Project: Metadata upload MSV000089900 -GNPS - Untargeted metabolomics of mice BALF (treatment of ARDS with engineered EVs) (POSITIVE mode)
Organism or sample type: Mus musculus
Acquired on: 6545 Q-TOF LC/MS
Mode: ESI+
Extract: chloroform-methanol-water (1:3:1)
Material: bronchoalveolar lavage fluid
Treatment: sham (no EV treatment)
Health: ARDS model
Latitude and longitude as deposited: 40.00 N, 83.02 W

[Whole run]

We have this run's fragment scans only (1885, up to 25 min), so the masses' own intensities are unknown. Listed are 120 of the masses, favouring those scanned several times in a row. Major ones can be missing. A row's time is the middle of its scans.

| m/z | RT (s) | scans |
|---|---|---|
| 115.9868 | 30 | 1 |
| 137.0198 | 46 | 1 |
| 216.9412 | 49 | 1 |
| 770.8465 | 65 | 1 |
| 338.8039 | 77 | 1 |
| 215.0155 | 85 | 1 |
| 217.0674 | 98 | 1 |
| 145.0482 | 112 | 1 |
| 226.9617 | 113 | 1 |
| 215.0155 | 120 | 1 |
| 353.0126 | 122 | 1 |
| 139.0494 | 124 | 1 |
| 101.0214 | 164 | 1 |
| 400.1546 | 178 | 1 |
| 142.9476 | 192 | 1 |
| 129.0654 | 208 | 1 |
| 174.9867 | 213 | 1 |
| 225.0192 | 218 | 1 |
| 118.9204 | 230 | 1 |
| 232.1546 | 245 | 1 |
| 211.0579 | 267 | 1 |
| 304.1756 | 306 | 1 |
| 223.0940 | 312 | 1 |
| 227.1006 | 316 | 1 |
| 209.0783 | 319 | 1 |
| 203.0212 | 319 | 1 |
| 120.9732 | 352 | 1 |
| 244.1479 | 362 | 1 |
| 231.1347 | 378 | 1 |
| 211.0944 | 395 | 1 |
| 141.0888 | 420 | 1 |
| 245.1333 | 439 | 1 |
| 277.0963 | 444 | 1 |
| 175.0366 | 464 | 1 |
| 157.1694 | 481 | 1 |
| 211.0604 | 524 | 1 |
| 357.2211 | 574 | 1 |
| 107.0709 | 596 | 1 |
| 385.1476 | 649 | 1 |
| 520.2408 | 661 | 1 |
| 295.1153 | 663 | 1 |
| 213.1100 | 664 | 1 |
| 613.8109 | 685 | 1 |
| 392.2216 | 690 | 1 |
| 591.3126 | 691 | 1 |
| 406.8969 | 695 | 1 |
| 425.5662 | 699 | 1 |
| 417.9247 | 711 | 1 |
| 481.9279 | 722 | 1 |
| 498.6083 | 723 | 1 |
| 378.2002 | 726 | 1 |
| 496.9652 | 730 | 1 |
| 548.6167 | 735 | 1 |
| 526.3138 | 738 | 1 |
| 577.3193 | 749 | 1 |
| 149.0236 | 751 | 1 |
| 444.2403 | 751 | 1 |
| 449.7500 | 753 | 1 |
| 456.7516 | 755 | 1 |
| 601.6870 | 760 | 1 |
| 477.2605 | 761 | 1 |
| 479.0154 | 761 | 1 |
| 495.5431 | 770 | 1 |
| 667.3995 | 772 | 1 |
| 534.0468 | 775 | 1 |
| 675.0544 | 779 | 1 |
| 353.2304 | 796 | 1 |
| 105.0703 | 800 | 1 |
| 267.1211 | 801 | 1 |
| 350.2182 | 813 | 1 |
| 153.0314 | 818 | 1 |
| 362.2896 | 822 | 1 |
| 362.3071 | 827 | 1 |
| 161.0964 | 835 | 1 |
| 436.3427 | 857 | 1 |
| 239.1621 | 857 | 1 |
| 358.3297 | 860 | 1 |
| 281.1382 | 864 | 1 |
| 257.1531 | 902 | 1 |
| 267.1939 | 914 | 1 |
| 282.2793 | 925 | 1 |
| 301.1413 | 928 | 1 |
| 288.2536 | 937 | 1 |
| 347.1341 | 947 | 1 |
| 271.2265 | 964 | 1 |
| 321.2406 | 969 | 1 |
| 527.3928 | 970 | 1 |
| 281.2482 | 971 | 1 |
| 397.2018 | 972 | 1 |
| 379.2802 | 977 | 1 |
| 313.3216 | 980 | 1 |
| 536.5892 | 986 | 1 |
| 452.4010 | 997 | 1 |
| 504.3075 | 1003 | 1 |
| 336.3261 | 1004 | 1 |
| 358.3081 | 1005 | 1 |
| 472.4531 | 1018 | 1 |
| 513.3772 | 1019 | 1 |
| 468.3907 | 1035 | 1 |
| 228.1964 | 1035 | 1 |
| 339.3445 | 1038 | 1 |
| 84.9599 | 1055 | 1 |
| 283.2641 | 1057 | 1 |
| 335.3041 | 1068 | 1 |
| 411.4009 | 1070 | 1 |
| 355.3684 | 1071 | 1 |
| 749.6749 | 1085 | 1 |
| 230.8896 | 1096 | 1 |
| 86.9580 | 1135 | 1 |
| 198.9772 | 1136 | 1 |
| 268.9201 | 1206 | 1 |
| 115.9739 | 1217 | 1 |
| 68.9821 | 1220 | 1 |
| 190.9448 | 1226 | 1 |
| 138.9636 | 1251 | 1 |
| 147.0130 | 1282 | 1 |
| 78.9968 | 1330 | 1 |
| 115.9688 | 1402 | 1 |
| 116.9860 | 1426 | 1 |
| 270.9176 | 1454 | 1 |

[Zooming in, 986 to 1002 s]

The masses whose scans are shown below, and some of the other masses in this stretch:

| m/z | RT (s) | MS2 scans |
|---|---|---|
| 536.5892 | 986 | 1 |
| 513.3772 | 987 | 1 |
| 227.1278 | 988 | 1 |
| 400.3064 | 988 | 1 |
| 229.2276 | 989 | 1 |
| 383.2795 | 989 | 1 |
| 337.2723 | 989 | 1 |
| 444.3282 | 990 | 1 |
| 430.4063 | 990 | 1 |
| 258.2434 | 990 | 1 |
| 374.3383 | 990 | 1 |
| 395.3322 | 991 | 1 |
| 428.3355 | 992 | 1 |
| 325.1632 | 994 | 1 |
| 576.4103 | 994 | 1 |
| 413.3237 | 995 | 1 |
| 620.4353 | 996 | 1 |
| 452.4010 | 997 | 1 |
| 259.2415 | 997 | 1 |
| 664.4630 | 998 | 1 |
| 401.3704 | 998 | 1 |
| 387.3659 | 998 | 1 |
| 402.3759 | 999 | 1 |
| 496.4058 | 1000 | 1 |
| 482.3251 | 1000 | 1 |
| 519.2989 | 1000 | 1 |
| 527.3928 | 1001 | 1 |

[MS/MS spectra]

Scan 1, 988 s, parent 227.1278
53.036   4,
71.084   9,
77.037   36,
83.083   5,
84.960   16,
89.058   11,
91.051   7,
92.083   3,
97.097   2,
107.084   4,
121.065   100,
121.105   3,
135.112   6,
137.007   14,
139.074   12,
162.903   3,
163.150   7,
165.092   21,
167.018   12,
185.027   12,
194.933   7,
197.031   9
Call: Ion formula probably C12H19O4+. Estimated probability 0.61.

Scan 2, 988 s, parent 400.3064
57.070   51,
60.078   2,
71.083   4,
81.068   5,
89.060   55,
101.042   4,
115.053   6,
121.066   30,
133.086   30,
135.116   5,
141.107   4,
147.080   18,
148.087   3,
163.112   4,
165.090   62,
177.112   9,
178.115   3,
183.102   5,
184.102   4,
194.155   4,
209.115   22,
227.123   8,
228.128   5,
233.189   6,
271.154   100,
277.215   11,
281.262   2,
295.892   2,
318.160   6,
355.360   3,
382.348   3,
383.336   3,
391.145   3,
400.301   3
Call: [M+NH4]+ of C22H38O5, probably Triton X-45(n=4), CC(C)(C)CC(C)(C)c1ccc(OCCOCCOCCOCCO)cc1. Estimated probability 0.78.
Ranked candidates for C22H38O5 [M+NH4]+: 0.78 Triton X-45(n=4), CC(C)(C)CC(C)(C)c1ccc(OCCOCCOCCOCCO)cc1; 0.22 not listed

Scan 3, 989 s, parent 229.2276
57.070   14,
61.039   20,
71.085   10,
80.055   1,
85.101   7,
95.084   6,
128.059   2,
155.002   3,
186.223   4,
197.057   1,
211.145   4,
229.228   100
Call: Precursor loses HNCO to 186.223. Likely dodecylurea, CCCCCCCCCCCCNC(N)=O or a close isomer (C13H28N2O, [M+H]+). Estimated probability 0.71.

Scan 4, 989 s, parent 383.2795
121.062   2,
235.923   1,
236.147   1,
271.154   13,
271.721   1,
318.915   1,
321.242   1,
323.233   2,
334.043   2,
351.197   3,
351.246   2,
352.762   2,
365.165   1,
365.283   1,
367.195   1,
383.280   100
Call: Ion formula C22H39O5+; adduct and structure open. This scan alone may not settle the call.

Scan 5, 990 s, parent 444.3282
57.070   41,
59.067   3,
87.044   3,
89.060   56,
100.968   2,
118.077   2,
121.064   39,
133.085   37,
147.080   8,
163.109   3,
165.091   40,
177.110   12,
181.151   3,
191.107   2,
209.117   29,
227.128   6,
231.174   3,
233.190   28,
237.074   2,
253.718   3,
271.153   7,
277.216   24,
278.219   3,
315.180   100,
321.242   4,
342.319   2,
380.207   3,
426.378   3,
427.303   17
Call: Precursor loses NH3 to 427.303. [M+NH4]+ of C24H42O6, probably CC(C)(C)CC(C)(C)c1ccc(OCCOCCOCCOCCOCCO)cc1. Estimated probability 0.76. Likely class: Benzene and substituted derivatives.
Ranked candidates for C24H42O6 [M+NH4]+: 0.76 CC(C)(C)CC(C)(C)c1ccc(OCCOCCOCCOCCOCCO)cc1; 0.24 not listed

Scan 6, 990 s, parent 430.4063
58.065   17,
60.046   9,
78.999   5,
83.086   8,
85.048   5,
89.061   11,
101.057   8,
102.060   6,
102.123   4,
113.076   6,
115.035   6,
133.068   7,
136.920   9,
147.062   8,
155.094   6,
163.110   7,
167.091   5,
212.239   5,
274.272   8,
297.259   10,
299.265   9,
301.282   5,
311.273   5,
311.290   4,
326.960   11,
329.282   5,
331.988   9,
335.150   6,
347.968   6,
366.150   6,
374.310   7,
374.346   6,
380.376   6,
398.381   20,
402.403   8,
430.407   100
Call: Precursor loses CH4O to 398.381, C4H8 to 374.346. No formula scored well. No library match.

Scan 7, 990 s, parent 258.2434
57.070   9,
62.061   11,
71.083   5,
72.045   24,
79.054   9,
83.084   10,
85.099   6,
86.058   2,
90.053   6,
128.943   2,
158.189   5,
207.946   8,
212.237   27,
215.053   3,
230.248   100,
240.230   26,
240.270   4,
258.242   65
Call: C15H32NO2+; most likely C15H31NO2 as [M+H]+. No structure assigned. Estimated probability 0.90.
Ranked candidates for C15H31NO2 [M+H]+: 0.20 CCCCCCCCCCCCN(C=O)CCO (in silico); 0.80 not listed

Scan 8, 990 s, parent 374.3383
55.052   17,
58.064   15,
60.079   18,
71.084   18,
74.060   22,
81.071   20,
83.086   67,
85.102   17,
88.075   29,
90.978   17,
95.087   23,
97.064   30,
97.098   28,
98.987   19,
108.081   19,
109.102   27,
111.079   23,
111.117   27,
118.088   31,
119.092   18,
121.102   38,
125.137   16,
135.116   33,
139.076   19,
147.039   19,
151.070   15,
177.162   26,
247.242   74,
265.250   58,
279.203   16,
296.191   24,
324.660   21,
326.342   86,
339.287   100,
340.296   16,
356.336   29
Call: No formula scored well. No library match.

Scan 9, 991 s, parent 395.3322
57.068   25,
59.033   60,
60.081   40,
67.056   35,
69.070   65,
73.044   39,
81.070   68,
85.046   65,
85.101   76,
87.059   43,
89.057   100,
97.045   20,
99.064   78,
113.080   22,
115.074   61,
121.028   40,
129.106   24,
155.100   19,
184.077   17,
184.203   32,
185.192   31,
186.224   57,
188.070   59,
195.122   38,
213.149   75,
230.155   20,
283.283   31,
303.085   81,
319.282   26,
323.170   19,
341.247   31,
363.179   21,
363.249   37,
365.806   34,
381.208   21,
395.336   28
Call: No formula scored well. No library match.

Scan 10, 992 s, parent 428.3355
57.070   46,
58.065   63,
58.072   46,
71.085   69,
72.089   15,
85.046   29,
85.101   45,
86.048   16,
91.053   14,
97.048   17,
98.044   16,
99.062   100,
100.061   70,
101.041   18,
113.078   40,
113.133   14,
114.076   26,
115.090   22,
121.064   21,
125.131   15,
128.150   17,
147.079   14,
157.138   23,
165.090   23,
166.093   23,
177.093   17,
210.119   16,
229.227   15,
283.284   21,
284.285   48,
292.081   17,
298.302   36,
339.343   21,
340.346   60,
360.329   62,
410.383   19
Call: Ion formula probably C24H46NO5+. This scan alone may not settle the call. Much of the strong signal is not assigned to this ion.

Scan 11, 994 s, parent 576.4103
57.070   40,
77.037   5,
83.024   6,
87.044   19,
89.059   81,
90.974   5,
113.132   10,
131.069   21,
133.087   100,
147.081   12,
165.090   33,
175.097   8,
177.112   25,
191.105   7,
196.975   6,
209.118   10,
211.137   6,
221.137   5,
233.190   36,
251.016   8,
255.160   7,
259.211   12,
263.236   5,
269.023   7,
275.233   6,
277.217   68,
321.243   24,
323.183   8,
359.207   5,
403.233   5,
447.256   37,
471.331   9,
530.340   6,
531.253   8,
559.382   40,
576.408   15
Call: Precursor loses NH3 to 559.382. [M+NH4]+ of C30H54O9; best candidate, uncertain: Anapoe-X-114, CC(C)(C)CC(C)(C)c1ccc(OCCOCCOCCOCCOCCOCCOCCOCCO)cc1. Estimated probability 0.52.
Ranked candidates for C30H54O9 [M+NH4]+: 0.52 Anapoe-X-114, CC(C)(C)CC(C)(C)c1ccc(OCCOCCOCCOCCOCCOCCOCCOCCO)cc1; 0.11 CCCCCCCCc1ccc(OCCOCCOCCOCCOCCOCCOCCOCCO)cc1; 0.37 not listed

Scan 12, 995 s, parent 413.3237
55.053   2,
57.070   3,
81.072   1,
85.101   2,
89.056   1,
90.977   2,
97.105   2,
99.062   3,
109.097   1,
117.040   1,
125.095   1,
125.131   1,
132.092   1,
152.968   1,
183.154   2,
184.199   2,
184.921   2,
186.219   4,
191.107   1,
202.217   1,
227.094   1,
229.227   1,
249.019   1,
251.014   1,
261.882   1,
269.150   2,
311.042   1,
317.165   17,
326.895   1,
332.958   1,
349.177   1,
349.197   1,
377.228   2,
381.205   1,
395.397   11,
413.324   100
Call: No formula scored well. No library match.

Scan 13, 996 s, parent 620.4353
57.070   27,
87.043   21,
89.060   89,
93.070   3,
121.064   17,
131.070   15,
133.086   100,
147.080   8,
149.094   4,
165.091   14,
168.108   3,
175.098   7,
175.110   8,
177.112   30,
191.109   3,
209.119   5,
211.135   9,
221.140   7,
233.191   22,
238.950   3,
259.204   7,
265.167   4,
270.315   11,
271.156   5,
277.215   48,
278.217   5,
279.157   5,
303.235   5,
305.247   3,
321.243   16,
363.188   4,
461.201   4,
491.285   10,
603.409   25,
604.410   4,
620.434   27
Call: Precursor loses NH3 to 603.409. Tentatively CCCCCCCCc1ccc(OCCOCCOCCOCCOCCOCCOCCOCCOCCO)cc1 or a related isomer (C32H58O10, [M+NH4]+). Estimated probability 0.51. Likely class: Benzene and substituted derivatives.

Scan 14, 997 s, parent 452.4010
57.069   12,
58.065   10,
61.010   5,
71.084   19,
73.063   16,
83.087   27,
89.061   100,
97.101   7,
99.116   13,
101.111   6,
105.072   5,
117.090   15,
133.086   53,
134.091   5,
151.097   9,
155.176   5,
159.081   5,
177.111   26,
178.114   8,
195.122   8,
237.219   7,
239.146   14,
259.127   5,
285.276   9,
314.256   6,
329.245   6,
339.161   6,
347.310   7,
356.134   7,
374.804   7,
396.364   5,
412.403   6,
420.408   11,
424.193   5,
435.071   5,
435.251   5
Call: No formula scored well. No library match.

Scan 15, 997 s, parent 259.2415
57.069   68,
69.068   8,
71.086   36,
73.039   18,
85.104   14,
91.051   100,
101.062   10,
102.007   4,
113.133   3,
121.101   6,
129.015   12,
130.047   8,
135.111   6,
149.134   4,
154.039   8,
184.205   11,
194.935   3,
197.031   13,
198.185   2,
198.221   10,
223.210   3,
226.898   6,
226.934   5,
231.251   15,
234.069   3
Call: No formula scored well. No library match.

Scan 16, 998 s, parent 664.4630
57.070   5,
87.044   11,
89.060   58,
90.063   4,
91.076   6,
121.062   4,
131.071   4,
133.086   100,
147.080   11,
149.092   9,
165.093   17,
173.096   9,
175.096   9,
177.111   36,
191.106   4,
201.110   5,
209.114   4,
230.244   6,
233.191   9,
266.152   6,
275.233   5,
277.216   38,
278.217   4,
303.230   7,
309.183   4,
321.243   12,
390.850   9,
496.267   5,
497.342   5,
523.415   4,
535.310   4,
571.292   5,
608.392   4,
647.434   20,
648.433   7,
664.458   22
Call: C34H66NO11+; most likely C34H62O11 as [M+NH4]+. No structure assigned. Estimated probability 0.95.
Ranked candidates for C34H62O11 [M+NH4]+: 0.48 Oxtoxynol-10, CC(C)(C)CC(C)(C)c1ccc(OCCOCCOCCOCCOCCOCCOCCOCCOCCOCCO)cc1; 0.10 CCCCCCCCc1ccc(OCCOCCOCCOCCOCCOCCOCCOCCOCCOCCO)cc1; 0.42 not listed

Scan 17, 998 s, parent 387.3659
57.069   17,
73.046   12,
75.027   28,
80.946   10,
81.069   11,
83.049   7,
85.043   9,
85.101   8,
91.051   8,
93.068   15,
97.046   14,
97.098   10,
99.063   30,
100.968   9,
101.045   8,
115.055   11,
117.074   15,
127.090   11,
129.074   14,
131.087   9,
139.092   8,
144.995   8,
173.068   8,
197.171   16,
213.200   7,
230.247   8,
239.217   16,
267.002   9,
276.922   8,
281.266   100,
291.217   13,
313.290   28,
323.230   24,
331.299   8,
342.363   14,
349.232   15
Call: No formula scored well. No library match.

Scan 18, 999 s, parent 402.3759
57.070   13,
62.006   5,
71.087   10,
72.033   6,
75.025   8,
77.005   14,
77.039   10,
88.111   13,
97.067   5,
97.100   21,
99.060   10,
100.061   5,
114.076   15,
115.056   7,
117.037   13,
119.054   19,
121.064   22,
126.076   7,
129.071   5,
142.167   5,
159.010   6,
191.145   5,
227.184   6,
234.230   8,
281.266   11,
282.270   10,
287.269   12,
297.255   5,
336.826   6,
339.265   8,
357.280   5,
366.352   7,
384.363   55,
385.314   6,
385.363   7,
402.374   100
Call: Precursor loses H2O to 384.363. Formula candidates: C27H48NO+, score 0.62. Top candidate: [M+H]+ of C27H47NO. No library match.

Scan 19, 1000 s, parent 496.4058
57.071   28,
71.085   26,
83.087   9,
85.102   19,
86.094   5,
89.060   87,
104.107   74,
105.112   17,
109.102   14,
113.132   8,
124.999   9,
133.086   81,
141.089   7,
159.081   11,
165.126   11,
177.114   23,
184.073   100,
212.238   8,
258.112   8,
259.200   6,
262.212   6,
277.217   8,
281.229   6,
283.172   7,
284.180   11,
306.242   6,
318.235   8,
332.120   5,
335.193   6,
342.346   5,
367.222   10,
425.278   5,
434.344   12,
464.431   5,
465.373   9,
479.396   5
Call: No formula scored well. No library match.

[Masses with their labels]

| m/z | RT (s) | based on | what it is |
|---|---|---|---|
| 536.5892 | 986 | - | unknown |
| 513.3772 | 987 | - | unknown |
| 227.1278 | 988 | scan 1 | tentatively C12H19O4+ |
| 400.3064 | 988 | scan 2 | likely Triton X-45(n=4), C22H38O5 [M+NH4]+, usually a lab contaminant |
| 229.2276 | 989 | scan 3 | likely dodecylurea or an isomer, C13H28N2O [M+H]+, usually a lab contaminant |
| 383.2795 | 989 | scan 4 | probably C22H39O5+ |
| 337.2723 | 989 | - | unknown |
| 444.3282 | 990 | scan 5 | likely CC(C)(C)CC(C)(C)c1ccc(OCCOCCOCCOCCOCCO)cc1, C24H42O6 [M+NH4]+, usually a lab contaminant |
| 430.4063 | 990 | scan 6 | unknown |
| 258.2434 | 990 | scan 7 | probably C15H31NO2 [M+H]+ |
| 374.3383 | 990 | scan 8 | unknown |
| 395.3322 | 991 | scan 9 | unknown |
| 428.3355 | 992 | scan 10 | tentatively C24H46NO5+ (the spectrum may be mixed) |
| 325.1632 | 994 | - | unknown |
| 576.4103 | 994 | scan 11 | tentatively Anapoe-X-114, C30H54O9 [M+NH4]+, usually a lab contaminant |
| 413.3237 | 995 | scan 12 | unknown |
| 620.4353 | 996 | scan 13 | tentatively CCCCCCCCc1ccc(OCCOCCOCCOCCOCCOCCOCCOCCOCCO)cc1 or an isomer, C32H58O10 [M+NH4]+, usually a lab contaminant |
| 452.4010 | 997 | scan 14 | unknown |
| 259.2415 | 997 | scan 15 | unknown |
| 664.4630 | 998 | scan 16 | probably C34H62O11 [M+NH4]+ |
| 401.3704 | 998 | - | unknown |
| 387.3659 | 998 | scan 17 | unknown |
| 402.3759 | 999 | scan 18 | unknown |
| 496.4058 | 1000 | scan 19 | unknown |
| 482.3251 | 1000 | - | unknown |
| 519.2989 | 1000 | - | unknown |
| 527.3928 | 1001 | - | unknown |